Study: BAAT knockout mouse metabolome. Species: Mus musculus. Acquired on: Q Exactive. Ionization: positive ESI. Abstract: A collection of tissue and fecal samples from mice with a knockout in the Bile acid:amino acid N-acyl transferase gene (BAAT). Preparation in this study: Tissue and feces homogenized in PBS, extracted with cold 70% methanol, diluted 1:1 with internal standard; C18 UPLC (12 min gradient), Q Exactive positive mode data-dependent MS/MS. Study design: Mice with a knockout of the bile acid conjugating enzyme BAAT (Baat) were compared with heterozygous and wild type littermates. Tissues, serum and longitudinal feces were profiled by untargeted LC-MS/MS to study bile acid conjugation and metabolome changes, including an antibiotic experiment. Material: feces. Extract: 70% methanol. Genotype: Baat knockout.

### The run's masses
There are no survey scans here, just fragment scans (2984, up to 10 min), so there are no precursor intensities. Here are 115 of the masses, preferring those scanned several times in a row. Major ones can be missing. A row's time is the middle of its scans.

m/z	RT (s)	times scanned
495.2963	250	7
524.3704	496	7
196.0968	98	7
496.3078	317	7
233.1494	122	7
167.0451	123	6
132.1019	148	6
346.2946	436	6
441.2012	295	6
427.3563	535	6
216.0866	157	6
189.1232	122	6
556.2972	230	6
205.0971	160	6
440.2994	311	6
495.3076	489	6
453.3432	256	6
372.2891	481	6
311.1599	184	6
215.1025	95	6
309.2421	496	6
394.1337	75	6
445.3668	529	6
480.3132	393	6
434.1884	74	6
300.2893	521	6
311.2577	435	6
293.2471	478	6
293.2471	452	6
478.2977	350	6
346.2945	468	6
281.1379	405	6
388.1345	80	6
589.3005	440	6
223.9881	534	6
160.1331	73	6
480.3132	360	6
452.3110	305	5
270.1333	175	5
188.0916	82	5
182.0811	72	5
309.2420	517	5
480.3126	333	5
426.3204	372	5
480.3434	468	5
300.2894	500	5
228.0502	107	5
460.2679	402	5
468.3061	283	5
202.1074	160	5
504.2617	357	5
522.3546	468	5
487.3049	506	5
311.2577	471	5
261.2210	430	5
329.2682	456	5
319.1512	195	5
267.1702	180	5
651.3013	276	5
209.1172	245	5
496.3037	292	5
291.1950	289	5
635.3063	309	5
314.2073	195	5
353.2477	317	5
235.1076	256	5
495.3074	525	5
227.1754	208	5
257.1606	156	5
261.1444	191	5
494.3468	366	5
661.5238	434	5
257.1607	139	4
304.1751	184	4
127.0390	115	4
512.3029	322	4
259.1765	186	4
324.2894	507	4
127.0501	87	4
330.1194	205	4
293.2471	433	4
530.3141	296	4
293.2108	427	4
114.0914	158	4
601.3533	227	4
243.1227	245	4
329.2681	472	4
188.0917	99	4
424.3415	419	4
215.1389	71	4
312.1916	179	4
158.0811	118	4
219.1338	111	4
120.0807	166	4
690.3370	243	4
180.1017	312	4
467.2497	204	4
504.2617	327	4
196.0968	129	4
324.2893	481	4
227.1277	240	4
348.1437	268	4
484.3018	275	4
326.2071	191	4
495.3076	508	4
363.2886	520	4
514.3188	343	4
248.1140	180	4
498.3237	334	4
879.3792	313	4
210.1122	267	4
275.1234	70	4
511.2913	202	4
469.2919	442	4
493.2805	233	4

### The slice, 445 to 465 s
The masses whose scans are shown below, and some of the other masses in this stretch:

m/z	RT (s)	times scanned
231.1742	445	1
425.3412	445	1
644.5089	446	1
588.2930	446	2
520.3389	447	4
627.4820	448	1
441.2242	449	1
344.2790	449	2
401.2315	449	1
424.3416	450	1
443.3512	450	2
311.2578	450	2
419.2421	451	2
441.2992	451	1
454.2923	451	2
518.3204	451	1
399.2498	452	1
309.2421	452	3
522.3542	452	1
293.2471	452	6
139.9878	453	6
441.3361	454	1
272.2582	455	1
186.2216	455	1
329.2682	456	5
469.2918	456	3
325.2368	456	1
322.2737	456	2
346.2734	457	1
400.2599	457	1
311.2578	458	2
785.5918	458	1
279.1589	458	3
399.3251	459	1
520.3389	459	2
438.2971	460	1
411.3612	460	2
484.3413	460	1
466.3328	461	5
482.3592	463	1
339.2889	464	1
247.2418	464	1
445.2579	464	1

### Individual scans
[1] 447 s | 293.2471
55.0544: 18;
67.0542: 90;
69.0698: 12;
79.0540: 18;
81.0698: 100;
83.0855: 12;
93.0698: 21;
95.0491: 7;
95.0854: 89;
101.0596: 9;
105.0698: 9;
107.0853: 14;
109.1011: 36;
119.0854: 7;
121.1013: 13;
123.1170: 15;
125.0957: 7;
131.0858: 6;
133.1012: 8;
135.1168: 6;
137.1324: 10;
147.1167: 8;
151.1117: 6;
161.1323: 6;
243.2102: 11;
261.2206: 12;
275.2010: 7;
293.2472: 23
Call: A weak lead: FA 18:3 methyl ester, C19H32O2, [M+H]+.
Fragment ions:
- m/z 55.0544 C4H7+
- m/z 67.0542 C5H7+
- m/z 69.0698 C5H9+
- m/z 79.0540 C6H7+
- m/z 81.0698 C6H9+
- m/z 83.0855 C6H11+
- m/z 93.0698 C7H9+
- m/z 95.0491 C6H7O+ (loss of C13H26O)
- m/z 95.0854 C7H11+ (loss of C12H22O2)
- m/z 101.0596 C5H9O2+ (loss of C14H24)
- m/z 105.0698 C8H9+ (loss of C11H24O2)
- m/z 107.0853 C8H11+ (loss of C11H22O2)
- m/z 109.1011 C8H13+ (loss of C11H20O2)
- m/z 119.0854 C9H11+ (loss of C10H22O2)
- m/z 123.1170 C9H15+ (loss of C10H18O2)
- m/z 125.0957 C8H13O+ (loss of C11H20O)
- m/z 131.0858 C10H11+
- m/z 133.1012 C10H13+ (loss of C9H20O2)
- m/z 135.1168 C10H15+ (loss of C9H18O2)
- m/z 137.1324 C10H17+ (loss of C9H16O2)
- m/z 147.1167 C11H15+ (loss of C8H18O2)
- m/z 151.1117 C10H15O+ (loss of C9H18O)
- m/z 161.1323 C12H17+ (loss of C7H16O2)
- m/z 243.2102 C18H27+
- m/z 261.2206 C18H29O+ (loss of CH4O)
- m/z 293.2472 C19H33O2+ precursor

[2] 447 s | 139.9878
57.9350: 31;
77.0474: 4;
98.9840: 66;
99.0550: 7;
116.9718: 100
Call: Likely inorganic or metal-containing ion.

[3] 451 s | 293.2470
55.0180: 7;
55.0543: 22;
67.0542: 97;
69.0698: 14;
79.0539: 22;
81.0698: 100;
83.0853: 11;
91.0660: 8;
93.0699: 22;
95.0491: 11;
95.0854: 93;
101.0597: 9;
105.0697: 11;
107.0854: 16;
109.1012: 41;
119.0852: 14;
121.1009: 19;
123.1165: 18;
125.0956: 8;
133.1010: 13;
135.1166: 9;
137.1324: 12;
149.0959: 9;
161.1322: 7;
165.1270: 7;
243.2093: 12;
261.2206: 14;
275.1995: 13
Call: A weak lead: FA 18:3 methyl ester, C19H32O2, [M+H]+.
Fragment ions:
- m/z 55.0180 C3H3O+
- m/z 55.0543 C4H7+
- m/z 67.0542 C5H7+
- m/z 69.0698 C5H9+
- m/z 79.0539 C6H7+
- m/z 81.0698 C6H9+
- m/z 83.0853 C6H11+
- m/z 93.0699 C7H9+
- m/z 95.0491 C6H7O+ (loss of C13H26O)
- m/z 95.0854 C7H11+ (loss of C12H22O2)
- m/z 101.0597 C5H9O2+ (loss of C14H24)
- m/z 105.0697 C8H9+ (loss of C11H24O2)
- m/z 107.0854 C8H11+ (loss of C11H22O2)
- m/z 109.1012 C8H13+ (loss of C11H20O2)
- m/z 119.0852 C9H11+ (loss of C10H22O2)
- m/z 123.1165 C9H15+ (loss of C10H18O2)
- m/z 125.0956 C8H13O+ (loss of C11H20O)
- m/z 133.1010 C10H13+ (loss of C9H20O2)
- m/z 135.1166 C10H15+ (loss of C9H18O2)
- m/z 137.1324 C10H17+ (loss of C9H16O2)
- m/z 149.0959 C10H13O+ (loss of C9H20O)
- m/z 161.1322 C12H17+ (loss of C7H16O2)
- m/z 165.1270 C11H17O+ (loss of C8H16O)
- m/z 243.2093 C18H27+
- m/z 261.2206 C18H29O+ (loss of CH4O)

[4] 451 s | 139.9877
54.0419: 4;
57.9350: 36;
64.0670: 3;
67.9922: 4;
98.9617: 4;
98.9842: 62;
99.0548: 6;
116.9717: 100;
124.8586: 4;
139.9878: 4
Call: Likely inorganic or metal-containing ion.

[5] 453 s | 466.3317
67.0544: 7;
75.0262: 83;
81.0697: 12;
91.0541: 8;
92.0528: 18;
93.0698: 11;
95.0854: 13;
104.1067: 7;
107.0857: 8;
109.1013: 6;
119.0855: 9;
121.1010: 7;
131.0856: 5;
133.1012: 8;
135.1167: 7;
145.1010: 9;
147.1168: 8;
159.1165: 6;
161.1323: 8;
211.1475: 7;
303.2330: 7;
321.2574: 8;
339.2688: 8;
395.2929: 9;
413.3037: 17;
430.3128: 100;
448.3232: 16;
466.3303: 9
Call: C27H48NO3S+; most likely C27H47NO3S as [M+H]+. No structure assigned. Likely class: Steroids and steroid derivatives.
Fragment ions:
- m/z 67.0544 C5H7+
- m/z 75.0262 C3H7S+
- m/z 81.0697 C6H9+
- m/z 91.0541 C7H7+
- m/z 92.0528 C3H10NS+
- m/z 93.0698 C7H9+
- m/z 95.0854 C7H11+
- m/z 104.1067 C5H14NO+
- m/z 107.0857 C8H11+
- m/z 109.1013 C8H13+
- m/z 119.0855 C9H11+
- m/z 131.0856 C10H11+
- m/z 133.1012 C10H13+
- m/z 135.1167 C10H15+
- m/z 145.1010 C11H13+
- m/z 147.1168 C11H15+
- m/z 159.1165 C12H15+
- m/z 161.1323 C12H17+
- m/z 211.1475 C16H19+
- m/z 321.2574 C24H33+
- m/z 339.2688 C24H35O+
- m/z 430.3128 C27H44NOS+ (loss of 2 H2O)
- m/z 448.3232 C27H46NO2S+ (loss of H2O)
- m/z 466.3303 C27H48NO3S+ precursor
Possible structures for C27H47NO3S [M+H]+ (probability):
- CSCCNC(=O)CCC(C)C1CCC2C3CCC4CC(O)CCC4(C)C3CC(O)C12C, p=16%
- CSCCNC(=O)CCC(C)C1CCC2C3C(O)CC4CC(O)CCC4(C)C3CCC12C, p=11%
- CSCCNC(=O)CCC(C)C1CCC2C3CC(O)C4CC(O)CCC4(C)C3CCC12C (in silico), p=3%
- not listed, p=70%

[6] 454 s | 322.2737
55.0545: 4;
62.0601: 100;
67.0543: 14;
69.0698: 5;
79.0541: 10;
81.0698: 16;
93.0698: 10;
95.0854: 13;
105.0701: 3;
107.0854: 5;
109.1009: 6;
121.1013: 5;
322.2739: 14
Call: A weak lead: NAE 18:3, C20H35NO2, [M+H]+.
Fragment ions:
- m/z 55.0545 C4H7+
- m/z 62.0601 C2H8NO+
- m/z 67.0543 C5H7+
- m/z 69.0698 C5H9+
- m/z 79.0541 C6H7+
- m/z 81.0698 C6H9+
- m/z 93.0698 C7H9+
- m/z 95.0854 C7H11+
- m/z 107.0854 C8H11+
- m/z 109.1009 C8H13+
- m/z 322.2739 C20H36NO2+ precursor

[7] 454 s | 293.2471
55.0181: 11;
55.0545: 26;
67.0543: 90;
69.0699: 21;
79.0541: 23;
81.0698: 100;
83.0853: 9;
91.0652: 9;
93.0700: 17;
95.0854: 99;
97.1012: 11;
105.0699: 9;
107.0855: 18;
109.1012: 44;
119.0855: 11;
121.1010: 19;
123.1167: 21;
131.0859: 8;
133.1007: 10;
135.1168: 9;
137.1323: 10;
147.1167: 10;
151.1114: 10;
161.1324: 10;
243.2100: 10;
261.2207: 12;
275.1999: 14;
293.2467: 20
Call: A weak lead: FA 18:3 methyl ester, C19H32O2, [M+H]+.
Fragment ions:
- m/z 55.0181 C3H3O+
- m/z 55.0545 C4H7+
- m/z 67.0543 C5H7+
- m/z 69.0699 C5H9+
- m/z 79.0541 C6H7+
- m/z 81.0698 C6H9+
- m/z 83.0853 C6H11+
- m/z 93.0700 C7H9+
- m/z 95.0854 C7H11+ (loss of C12H22O2)
- m/z 97.1012 C7H13+ (loss of C12H20O2)
- m/z 105.0699 C8H9+ (loss of C11H24O2)
- m/z 107.0855 C8H11+ (loss of C11H22O2)
- m/z 109.1012 C8H13+ (loss of C11H20O2)
- m/z 119.0855 C9H11+ (loss of C10H22O2)
- m/z 123.1167 C9H15+ (loss of C10H18O2)
- m/z 131.0859 C10H11+
- m/z 133.1007 C10H13+ (loss of C9H20O2)
- m/z 135.1168 C10H15+ (loss of C9H18O2)
- m/z 137.1323 C10H17+ (loss of C9H16O2)
- m/z 147.1167 C11H15+ (loss of C8H18O2)
- m/z 151.1114 C10H15O+ (loss of C9H18O)
- m/z 161.1324 C12H17+ (loss of C7H16O2)
- m/z 243.2100 C18H27+
- m/z 261.2207 C18H29O+ (loss of CH4O)
- m/z 293.2467 C19H33O2+ precursor

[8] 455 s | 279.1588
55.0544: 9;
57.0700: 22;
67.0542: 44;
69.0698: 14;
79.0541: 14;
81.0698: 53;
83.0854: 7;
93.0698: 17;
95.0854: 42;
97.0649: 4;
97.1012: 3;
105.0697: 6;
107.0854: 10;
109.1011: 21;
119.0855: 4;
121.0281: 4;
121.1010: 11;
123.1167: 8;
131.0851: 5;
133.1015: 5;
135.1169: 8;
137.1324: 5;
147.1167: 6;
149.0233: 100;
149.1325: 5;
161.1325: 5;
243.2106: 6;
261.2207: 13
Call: Tentatively Dibutyl phthalate, CCCCOC(=O)c1ccccc1C(=O)OCCCC or a related isomer (C16H22O4, [M+H]+). Likely class: Benzene and substituted derivatives.
Fragment ions:
- m/z 55.0544 C4H7+
- m/z 57.0700 C4H9+
- m/z 67.0542 C5H7+
- m/z 69.0698 C5H9+
- m/z 79.0541 C6H7+
- m/z 81.0698 C6H9+ (loss of C10H14O4)
- m/z 83.0854 C6H11+ (loss of C10H12O4)
- m/z 93.0698 C7H9+ (loss of C9H14O4)
- m/z 95.0854 C7H11+ (loss of C9H12O4)
- m/z 97.0649 C6H9O+ (loss of C10H14O3)
- m/z 105.0697 C8H9+ (loss of C8H14O4)
- m/z 107.0854 C8H11+ (loss of C8H12O4)
- m/z 109.1011 C8H13+ (loss of C8H10O4)
- m/z 121.0281 C7H5O2+ (loss of C9H18O2)
- m/z 123.1167 C9H15+ (loss of C7H8O4)
- m/z 131.0851 C10H11+ (loss of C6H12O4)
- m/z 133.1015 C10H13+ (loss of C6H10O4)
- m/z 135.1169 C10H15+ (loss of C6H8O4)
- m/z 137.1324 C10H17+ (loss of C6H6O4)
- m/z 147.1167 C11H15+ (loss of C5H8O4)
- m/z 149.0233 C8H5O3+ (loss of C8H18O)
- m/z 149.1325 C11H17+ (loss of C5H6O4)
- m/z 161.1325 C12H17+ (loss of C4H6O4)

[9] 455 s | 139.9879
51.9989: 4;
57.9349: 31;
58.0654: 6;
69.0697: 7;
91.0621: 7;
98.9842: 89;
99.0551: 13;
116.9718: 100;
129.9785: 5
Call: Likely inorganic or metal-containing ion. This scan alone may not settle the call.

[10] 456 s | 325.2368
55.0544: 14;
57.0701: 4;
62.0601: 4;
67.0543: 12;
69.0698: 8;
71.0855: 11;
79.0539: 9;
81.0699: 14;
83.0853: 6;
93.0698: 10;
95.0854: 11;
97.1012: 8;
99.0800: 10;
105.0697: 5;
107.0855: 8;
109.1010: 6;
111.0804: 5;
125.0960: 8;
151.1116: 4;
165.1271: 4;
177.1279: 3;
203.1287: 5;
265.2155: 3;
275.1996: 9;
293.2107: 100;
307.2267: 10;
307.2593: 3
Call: A weak lead: FA 18:3;O2 methyl ester, C19H32O4, [M+H]+.
Fragment ions:
- m/z 55.0544 C4H7+
- m/z 67.0543 C5H7+
- m/z 69.0698 C5H9+
- m/z 71.0855 C5H11+
- m/z 79.0539 C6H7+
- m/z 81.0699 C6H9+
- m/z 83.0853 C6H11+
- m/z 93.0698 C7H9+
- m/z 95.0854 C7H11+
- m/z 97.1012 C7H13+
- m/z 99.0800 C6H11O+
- m/z 105.0697 C8H9+
- m/z 107.0855 C8H11+
- m/z 109.1010 C8H13+
- m/z 111.0804 C7H11O+
- m/z 125.0960 C8H13O+
- m/z 165.1271 C11H17O+ (loss of C8H16O3)
- m/z 275.1996 C18H27O2+
- m/z 293.2107 C18H29O3+ (loss of CH4O)
- m/z 307.2267 C19H31O3+ (loss of H2O)

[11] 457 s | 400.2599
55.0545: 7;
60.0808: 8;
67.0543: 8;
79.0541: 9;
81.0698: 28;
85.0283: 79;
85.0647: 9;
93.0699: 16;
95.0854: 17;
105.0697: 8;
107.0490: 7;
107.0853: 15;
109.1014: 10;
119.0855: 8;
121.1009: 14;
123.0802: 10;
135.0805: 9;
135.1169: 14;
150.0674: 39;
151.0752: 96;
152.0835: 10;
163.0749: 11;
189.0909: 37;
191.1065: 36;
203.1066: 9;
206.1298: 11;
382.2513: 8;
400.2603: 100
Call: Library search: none. Formula candidates: C21H39NO4P+ 0.55; C23H34N3O3+ 0.44. The first would be C21H38NO4P as [M+H]+. Assuming C21H39NO4P+: peaks explained: 382.2513 C21H37NO3P+, 135.1169 C10H15+, 135.0805 C9H11O+, 123.0802 C8H11O+, 119.0855 C9H11+, 109.1014 C8H13+, 107.0853 C8H11+, 107.0490 C7H7O+, 105.0697 C8H9+, 95.0854 C7H11+, 93.0699 C7H9+, 85.0647 C5H9O+, 81.0698 C6H9+, 79.0541 C6H7+, 67.0543 C5H7+, 60.0808 C3H10N+, 55.0545 C4H7+.

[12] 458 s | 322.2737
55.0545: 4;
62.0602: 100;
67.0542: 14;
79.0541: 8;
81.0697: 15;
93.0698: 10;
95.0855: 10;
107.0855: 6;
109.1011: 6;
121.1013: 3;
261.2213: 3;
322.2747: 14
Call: A weak lead: NAE 18:3, C20H35NO2, [M+H]+.
Fragment ions:
- m/z 55.0545 C4H7+
- m/z 62.0602 C2H8NO+
- m/z 67.0542 C5H7+
- m/z 79.0541 C6H7+
- m/z 81.0697 C6H9+
- m/z 93.0698 C7H9+
- m/z 95.0855 C7H11+
- m/z 107.0855 C8H11+
- m/z 109.1011 C8H13+
- m/z 322.2747 C20H36NO2+ precursor

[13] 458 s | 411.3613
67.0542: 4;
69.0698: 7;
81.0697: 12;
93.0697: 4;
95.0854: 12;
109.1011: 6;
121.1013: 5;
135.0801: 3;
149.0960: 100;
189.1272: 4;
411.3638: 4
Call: C29H47O+; most likely C29H46O as [M+H]+. No structure assigned. Likely class: Prenol lipids.
Fragment ions:
- m/z 67.0542 C5H7+
- m/z 69.0698 C5H9+
- m/z 81.0697 C6H9+
- m/z 95.0854 C7H11+
- m/z 109.1011 C8H13+
- m/z 149.0960 C10H13O+
- m/z 411.3638 C29H47O+ precursor
Possible structures for C29H46O [M+H]+ (probability):
- CC(C)=CCCC(C)CCCC(C)=CCCC1(C)CCc2cc(C)c(C)c(C)c2O1, p=13%
- CC(C)=CCCC(C)=CCCC(C)CCCC1(C)CCc2c(C)cc(C)c(C)c2O1 (in silico), p=7%
- not listed, p=80%

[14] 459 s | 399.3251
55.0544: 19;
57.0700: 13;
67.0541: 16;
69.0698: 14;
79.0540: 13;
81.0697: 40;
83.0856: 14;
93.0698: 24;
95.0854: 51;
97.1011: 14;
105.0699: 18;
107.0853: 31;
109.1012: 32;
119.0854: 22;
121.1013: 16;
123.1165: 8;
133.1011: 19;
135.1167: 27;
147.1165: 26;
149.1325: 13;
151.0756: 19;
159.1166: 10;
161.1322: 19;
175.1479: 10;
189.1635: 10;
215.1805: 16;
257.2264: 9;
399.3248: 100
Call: C27H43O2+; most likely C27H46O4 as [M+H-2H2O]+. No structure assigned. Likely class: Steroids and steroid derivatives.
Fragment ions:
- m/z 55.0544 C4H7+
- m/z 57.0700 C4H9+
- m/z 67.0541 C5H7+
- m/z 69.0698 C5H9+
- m/z 79.0540 C6H7+
- m/z 81.0697 C6H9+
- m/z 83.0856 C6H11+
- m/z 93.0698 C7H9+
- m/z 95.0854 C7H11+
- m/z 97.1011 C7H13+
- m/z 105.0699 C8H9+
- m/z 107.0853 C8H11+
- m/z 109.1012 C8H13+
- m/z 119.0854 C9H11+
- m/z 123.1165 C9H15+
- m/z 133.1011 C10H13+
- m/z 135.1167 C10H15+
- m/z 147.1165 C11H15+
- m/z 149.1325 C11H17+
- m/z 151.0756 C9H11O2+
- m/z 159.1166 C12H15+
- m/z 161.1322 C12H17+
- m/z 175.1479 C13H19+
- m/z 189.1635 C14H21+
- m/z 257.2264 C19H29+ (loss of C8H14O2)
- m/z 399.3248 C27H43O2+ precursor
Possible structures (probability):
- 3beta,7beta-Dihydroxy-5beta-cholestan-26-oic acid, CC(CCCC(C)C1CCC2C3C(O)CC4CC(O)CCC4(C)C3CCC12C)C(=O)O as [M+H-2H2O]+, p=21%
- 3-hydroxy-5-cholestenoic acid, CC(CCCC(C)C1CCC2C3CC=C4CC(O)CCC4(C)C3CCC12C)C(=O)O as [M+H-H2O]+, p=20%
- not listed, p=59%

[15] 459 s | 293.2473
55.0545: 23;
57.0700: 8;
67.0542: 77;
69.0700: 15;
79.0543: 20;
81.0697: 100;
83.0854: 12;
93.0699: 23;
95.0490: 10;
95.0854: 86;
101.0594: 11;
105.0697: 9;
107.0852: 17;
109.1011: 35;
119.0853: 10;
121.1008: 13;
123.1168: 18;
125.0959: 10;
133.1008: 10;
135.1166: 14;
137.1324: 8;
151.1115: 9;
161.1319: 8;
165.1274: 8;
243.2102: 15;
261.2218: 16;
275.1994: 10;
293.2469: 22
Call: A weak lead: FA 18:3 methyl ester, C19H32O2, [M+H]+.
Fragment ions:
- m/z 55.0545 C4H7+
- m/z 57.0700 C4H9+
- m/z 67.0542 C5H7+
- m/z 69.0700 C5H9+
- m/z 79.0543 C6H7+
- m/z 81.0697 C6H9+
- m/z 83.0854 C6H11+
- m/z 93.0699 C7H9+
- m/z 95.0490 C6H7O+ (loss of C13H26O)
- m/z 95.0854 C7H11+ (loss of C12H22O2)
- m/z 101.0594 C5H9O2+ (loss of C14H24)
- m/z 105.0697 C8H9+ (loss of C11H24O2)
- m/z 107.0852 C8H11+ (loss of C11H22O2)
- m/z 109.1011 C8H13+ (loss of C11H20O2)
- m/z 119.0853 C9H11+ (loss of C10H22O2)
- m/z 123.1168 C9H15+ (loss of C10H18O2)
- m/z 125.0959 C8H13O+ (loss of C11H20O)
- m/z 133.1008 C10H13+ (loss of C9H20O2)
- m/z 135.1166 C10H15+ (loss of C9H18O2)
- m/z 137.1324 C10H17+ (loss of C9H16O2)
- m/z 151.1115 C10H15O+ (loss of C9H18O)
- m/z 161.1319 C12H17+ (loss of C7H16O2)
- m/z 165.1274 C11H17O+ (loss of C8H16O)
- m/z 243.2102 C18H27+
- m/z 261.2218 C18H29O+ (loss of CH4O)
- m/z 293.2469 C19H33O2+ precursor

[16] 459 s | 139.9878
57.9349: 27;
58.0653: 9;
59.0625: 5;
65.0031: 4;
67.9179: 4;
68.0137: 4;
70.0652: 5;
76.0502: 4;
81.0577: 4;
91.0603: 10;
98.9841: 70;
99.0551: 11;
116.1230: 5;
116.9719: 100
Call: Likely inorganic or metal-containing ion.

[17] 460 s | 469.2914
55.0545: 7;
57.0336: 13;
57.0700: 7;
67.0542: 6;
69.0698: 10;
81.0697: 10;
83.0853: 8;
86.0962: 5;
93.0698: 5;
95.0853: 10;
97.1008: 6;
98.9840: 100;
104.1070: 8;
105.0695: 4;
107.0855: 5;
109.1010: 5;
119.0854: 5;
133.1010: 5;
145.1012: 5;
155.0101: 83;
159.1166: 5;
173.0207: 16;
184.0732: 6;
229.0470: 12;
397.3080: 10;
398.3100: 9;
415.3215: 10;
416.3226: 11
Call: Probably LPG O-16:1, C22H45O8P, as [M+H]+.
Fragment ions:
- m/z 55.0545 C4H7+
- m/z 57.0336 C3H5O+
- m/z 57.0700 C4H9+
- m/z 67.0542 C5H7+
- m/z 69.0698 C5H9+
- m/z 81.0697 C6H9+
- m/z 83.0853 C6H11+
- m/z 93.0698 C7H9+
- m/z 95.0853 C7H11+
- m/z 97.1008 C7H13+
- m/z 98.9840 H4O4P+
- m/z 107.0855 C8H11+
- m/z 109.1010 C8H13+
- m/z 119.0854 C9H11+
- m/z 133.1010 C10H13+
- m/z 145.1012 C11H13+
- m/z 155.0101 C3H8O5P+
- m/z 159.1166 C12H15+
- m/z 173.0207 C3H10O6P+
- m/z 229.0470 C6H14O7P+
- m/z 397.3080 C20H46O5P+ (loss of C2O3)

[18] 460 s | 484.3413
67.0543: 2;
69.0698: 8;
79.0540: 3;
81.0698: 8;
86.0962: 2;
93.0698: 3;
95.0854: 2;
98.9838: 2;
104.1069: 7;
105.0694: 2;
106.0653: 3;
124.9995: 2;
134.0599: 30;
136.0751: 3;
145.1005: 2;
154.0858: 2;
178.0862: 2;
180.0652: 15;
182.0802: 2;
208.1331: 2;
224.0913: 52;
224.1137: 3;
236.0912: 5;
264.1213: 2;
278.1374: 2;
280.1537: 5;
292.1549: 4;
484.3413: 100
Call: Tentative composition C23H51NO7P+. This scan alone may not settle the call.
Fragment ions:
- m/z 69.0698 C5H9+
- m/z 79.0540 C6H7+
- m/z 81.0698 C6H9+
- m/z 86.0962 C5H12N+
- m/z 93.0698 C7H9+
- m/z 95.0854 C7H11+
- m/z 104.1069 C5H14NO+
- m/z 106.0653 C7H8N+
- m/z 134.0599 C8H8NO+
- m/z 136.0751 C8H10NO+
- m/z 154.0858 C8H12NO2+
- m/z 180.0652 C9H10NO3+
- m/z 484.3413 C23H51NO7P+ precursor

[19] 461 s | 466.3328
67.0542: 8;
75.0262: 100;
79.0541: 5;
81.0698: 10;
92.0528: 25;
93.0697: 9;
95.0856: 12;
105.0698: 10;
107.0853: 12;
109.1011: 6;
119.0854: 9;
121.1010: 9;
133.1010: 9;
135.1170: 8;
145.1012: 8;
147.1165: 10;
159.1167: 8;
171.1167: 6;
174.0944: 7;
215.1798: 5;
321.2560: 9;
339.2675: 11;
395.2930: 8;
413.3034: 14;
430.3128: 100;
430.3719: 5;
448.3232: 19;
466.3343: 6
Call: C27H48NO3S+; most likely C27H47NO3S as [M+H]+. No structure assigned. Likely class: Steroids and steroid derivatives.
Fragment ions:
- m/z 67.0542 C5H7+
- m/z 75.0262 C3H7S+
- m/z 79.0541 C6H7+
- m/z 81.0698 C6H9+
- m/z 92.0528 C3H10NS+
- m/z 93.0697 C7H9+
- m/z 95.0856 C7H11+
- m/z 105.0698 C8H9+
- m/z 107.0853 C8H11+
- m/z 109.1011 C8H13+
- m/z 119.0854 C9H11+
- m/z 133.1010 C10H13+
- m/z 135.1170 C10H15+
- m/z 145.1012 C11H13+
- m/z 147.1165 C11H15+
- m/z 159.1167 C12H15+
- m/z 171.1167 C13H15+
- m/z 174.0944 C8H16NOS+
- m/z 215.1798 C16H23+
- m/z 321.2560 C24H33+
- m/z 339.2675 C24H35O+
- m/z 430.3128 C27H44NOS+ (loss of 2 H2O)
- m/z 448.3232 C27H46NO2S+ (loss of H2O)
- m/z 466.3343 C27H48NO3S+ precursor
Possible structures for C27H47NO3S [M+H]+ (probability):
- CSCCNC(=O)CCC(C)C1CCC2C3CCC4CC(O)CCC4(C)C3CC(O)C12C, p=16%
- CSCCNC(=O)CCC(C)C1CCC2C3C(O)CC4CC(O)CCC4(C)C3CCC12C, p=11%
- CSCCNC(=O)CCC(C)C1CCC2C3CC(O)C4CC(O)CCC4(C)C3CCC12C (in silico), p=3%
- not listed, p=70%

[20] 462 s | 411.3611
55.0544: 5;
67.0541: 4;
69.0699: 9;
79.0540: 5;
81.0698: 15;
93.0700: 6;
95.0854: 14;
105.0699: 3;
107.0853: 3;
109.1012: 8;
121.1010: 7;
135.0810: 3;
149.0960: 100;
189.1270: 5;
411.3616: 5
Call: C29H47O+; most likely C29H46O as [M+H]+. No structure assigned. Likely class: Prenol lipids.
Fragment ions:
- m/z 55.0544 C4H7+
- m/z 67.0541 C5H7+
- m/z 69.0699 C5H9+
- m/z 79.0540 C6H7+
- m/z 81.0698 C6H9+
- m/z 93.0700 C7H9+
- m/z 95.0854 C7H11+
- m/z 109.1012 C8H13+
- m/z 149.0960 C10H13O+
- m/z 189.1270 C13H17O+
- m/z 411.3616 C29H47O+ precursor
Possible structures for C29H46O [M+H]+ (probability):
- CC(C)=CCCC(C)CCCC(C)=CCCC1(C)CCc2cc(C)c(C)c(C)c2O1, p=13%
- CC(C)=CCCC(C)=CCCC(C)CCCC1(C)CCc2c(C)cc(C)c(C)c2O1 (in silico), p=7%
- not listed, p=80%

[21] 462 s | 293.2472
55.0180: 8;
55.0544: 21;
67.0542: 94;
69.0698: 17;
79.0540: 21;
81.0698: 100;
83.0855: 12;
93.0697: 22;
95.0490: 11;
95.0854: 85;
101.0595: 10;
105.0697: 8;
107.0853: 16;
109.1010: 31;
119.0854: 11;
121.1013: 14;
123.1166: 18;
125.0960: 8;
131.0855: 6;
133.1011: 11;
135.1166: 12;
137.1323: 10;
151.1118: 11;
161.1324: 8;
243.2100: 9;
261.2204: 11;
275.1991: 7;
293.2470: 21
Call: A weak lead: FA 18:3 methyl ester, C19H32O2, [M+H]+.
Fragment ions:
- m/z 55.0180 C3H3O+
- m/z 55.0544 C4H7+
- m/z 67.0542 C5H7+
- m/z 69.0698 C5H9+
- m/z 79.0540 C6H7+
- m/z 81.0698 C6H9+
- m/z 83.0855 C6H11+
- m/z 93.0697 C7H9+
- m/z 95.0490 C6H7O+ (loss of C13H26O)
- m/z 95.0854 C7H11+ (loss of C12H22O2)
- m/z 101.0595 C5H9O2+ (loss of C14H24)
- m/z 105.0697 C8H9+ (loss of C11H24O2)
- m/z 107.0853 C8H11+ (loss of C11H22O2)
- m/z 109.1010 C8H13+ (loss of C11H20O2)
- m/z 119.0854 C9H11+ (loss of C10H22O2)
- m/z 123.1166 C9H15+ (loss of C10H18O2)
- m/z 125.0960 C8H13O+ (loss of C11H20O)
- m/z 131.0855 C10H11+
- m/z 133.1011 C10H13+ (loss of C9H20O2)
- m/z 135.1166 C10H15+ (loss of C9H18O2)
- m/z 137.1323 C10H17+ (loss of C9H16O2)
- m/z 151.1118 C10H15O+ (loss of C9H18O)
- m/z 161.1324 C12H17+ (loss of C7H16O2)
- m/z 243.2100 C18H27+
- m/z 261.2204 C18H29O+ (loss of CH4O)
- m/z 293.2470 C19H33O2+ precursor

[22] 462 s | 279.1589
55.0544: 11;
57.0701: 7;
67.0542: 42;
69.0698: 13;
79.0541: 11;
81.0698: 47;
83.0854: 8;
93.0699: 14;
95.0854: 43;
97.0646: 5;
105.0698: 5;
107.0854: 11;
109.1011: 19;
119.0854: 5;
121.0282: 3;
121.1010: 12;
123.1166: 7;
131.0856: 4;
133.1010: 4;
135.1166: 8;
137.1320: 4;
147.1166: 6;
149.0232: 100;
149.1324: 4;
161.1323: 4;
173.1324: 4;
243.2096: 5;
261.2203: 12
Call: Tentatively Dibutyl phthalate, CCCCOC(=O)c1ccccc1C(=O)OCCCC or a related isomer (C16H22O4, [M+H]+). Likely class: Benzene and substituted derivatives.
Fragment ions:
- m/z 55.0544 C4H7+
- m/z 57.0701 C4H9+
- m/z 67.0542 C5H7+
- m/z 69.0698 C5H9+
- m/z 79.0541 C6H7+
- m/z 81.0698 C6H9+ (loss of C10H14O4)
- m/z 83.0854 C6H11+ (loss of C10H12O4)
- m/z 93.0699 C7H9+ (loss of C9H14O4)
- m/z 95.0854 C7H11+ (loss of C9H12O4)
- m/z 97.0646 C6H9O+ (loss of C10H14O3)
- m/z 105.0698 C8H9+ (loss of C8H14O4)
- m/z 107.0854 C8H11+ (loss of C8H12O4)
- m/z 109.1011 C8H13+ (loss of C8H10O4)
- m/z 119.0854 C9H11+ (loss of C7H12O4)
- m/z 123.1166 C9H15+ (loss of C7H8O4)
- m/z 131.0856 C10H11+ (loss of C6H12O4)
- m/z 133.1010 C10H13+ (loss of C6H10O4)
- m/z 135.1166 C10H15+ (loss of C6H8O4)
- m/z 137.1320 C10H17+ (loss of C6H6O4)
- m/z 147.1166 C11H15+ (loss of C5H8O4)
- m/z 149.0232 C8H5O3+ (loss of C8H18O)
- m/z 149.1324 C11H17+ (loss of C5H6O4)

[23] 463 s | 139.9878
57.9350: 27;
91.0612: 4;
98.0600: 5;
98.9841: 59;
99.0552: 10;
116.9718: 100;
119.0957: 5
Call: Likely inorganic or metal-containing ion. This scan alone may not settle the call.

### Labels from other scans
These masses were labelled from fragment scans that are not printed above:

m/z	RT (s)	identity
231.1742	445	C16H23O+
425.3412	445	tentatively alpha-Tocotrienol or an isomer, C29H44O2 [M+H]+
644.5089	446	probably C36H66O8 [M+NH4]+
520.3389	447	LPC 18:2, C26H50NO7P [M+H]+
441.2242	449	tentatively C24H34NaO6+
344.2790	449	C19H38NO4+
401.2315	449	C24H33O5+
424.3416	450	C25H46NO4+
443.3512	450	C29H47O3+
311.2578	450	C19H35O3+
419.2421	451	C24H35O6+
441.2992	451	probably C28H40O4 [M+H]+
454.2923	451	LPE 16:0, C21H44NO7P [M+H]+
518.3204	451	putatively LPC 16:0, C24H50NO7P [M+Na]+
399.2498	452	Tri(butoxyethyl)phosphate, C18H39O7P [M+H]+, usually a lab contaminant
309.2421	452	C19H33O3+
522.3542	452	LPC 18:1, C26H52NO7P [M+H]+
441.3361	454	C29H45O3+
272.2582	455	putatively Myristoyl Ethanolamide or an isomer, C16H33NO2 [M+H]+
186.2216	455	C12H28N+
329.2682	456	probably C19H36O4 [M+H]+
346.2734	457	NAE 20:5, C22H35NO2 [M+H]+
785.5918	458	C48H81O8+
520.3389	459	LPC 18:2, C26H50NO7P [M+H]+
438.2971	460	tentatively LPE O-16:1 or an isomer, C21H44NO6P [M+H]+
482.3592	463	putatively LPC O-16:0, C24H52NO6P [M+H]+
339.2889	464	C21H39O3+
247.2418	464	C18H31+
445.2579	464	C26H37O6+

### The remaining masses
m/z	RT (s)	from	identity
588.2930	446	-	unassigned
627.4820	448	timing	probably [M+H]+ of the molecule that gives 644.5089 (C36H66O8)
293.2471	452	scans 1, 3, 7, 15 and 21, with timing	tentatively FA 18:3 methyl ester, C19H32O2 [M+H]+, though it may just be [M+H-2H2O]+ of the molecule that gives 329.2682 (C19H36O4)
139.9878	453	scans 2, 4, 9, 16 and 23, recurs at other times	probably an inorganic or metal-containing ion (perhaps background, or a peak's tail)
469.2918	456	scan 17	likely LPG O-16:1, C22H45O8P [M+H]+
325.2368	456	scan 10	tentatively FA 18:3;O2 methyl ester, C19H32O4 [M+H]+
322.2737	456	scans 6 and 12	tentatively NAE 18:3, C20H35NO2 [M+H]+
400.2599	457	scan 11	unassigned
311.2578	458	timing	probably [M+H-H2O]+ of the molecule that gives 329.2682 (C19H36O4)
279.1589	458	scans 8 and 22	tentatively Dibutyl phthalate or an isomer, C16H22O4 [M+H]+, usually a lab contaminant
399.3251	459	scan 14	probably C27H46O4 [M+H-2H2O]+
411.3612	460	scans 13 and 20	probably C29H46O [M+H]+
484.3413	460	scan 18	tentatively C23H51NO7P+
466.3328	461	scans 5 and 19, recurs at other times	probably C27H47NO3S [M+H]+ (perhaps background, or a peak's tail)

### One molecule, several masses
- At 446 s, 2 masses probably come from one molecule, C36H66O8: 644.5089 [M+NH4]+ and 627.4820 [M+H]+.
- At 456 s, 2 masses probably come from one molecule, C19H36O4: 329.2682 [M+H]+ and 311.2578 [M+H-H2O]+.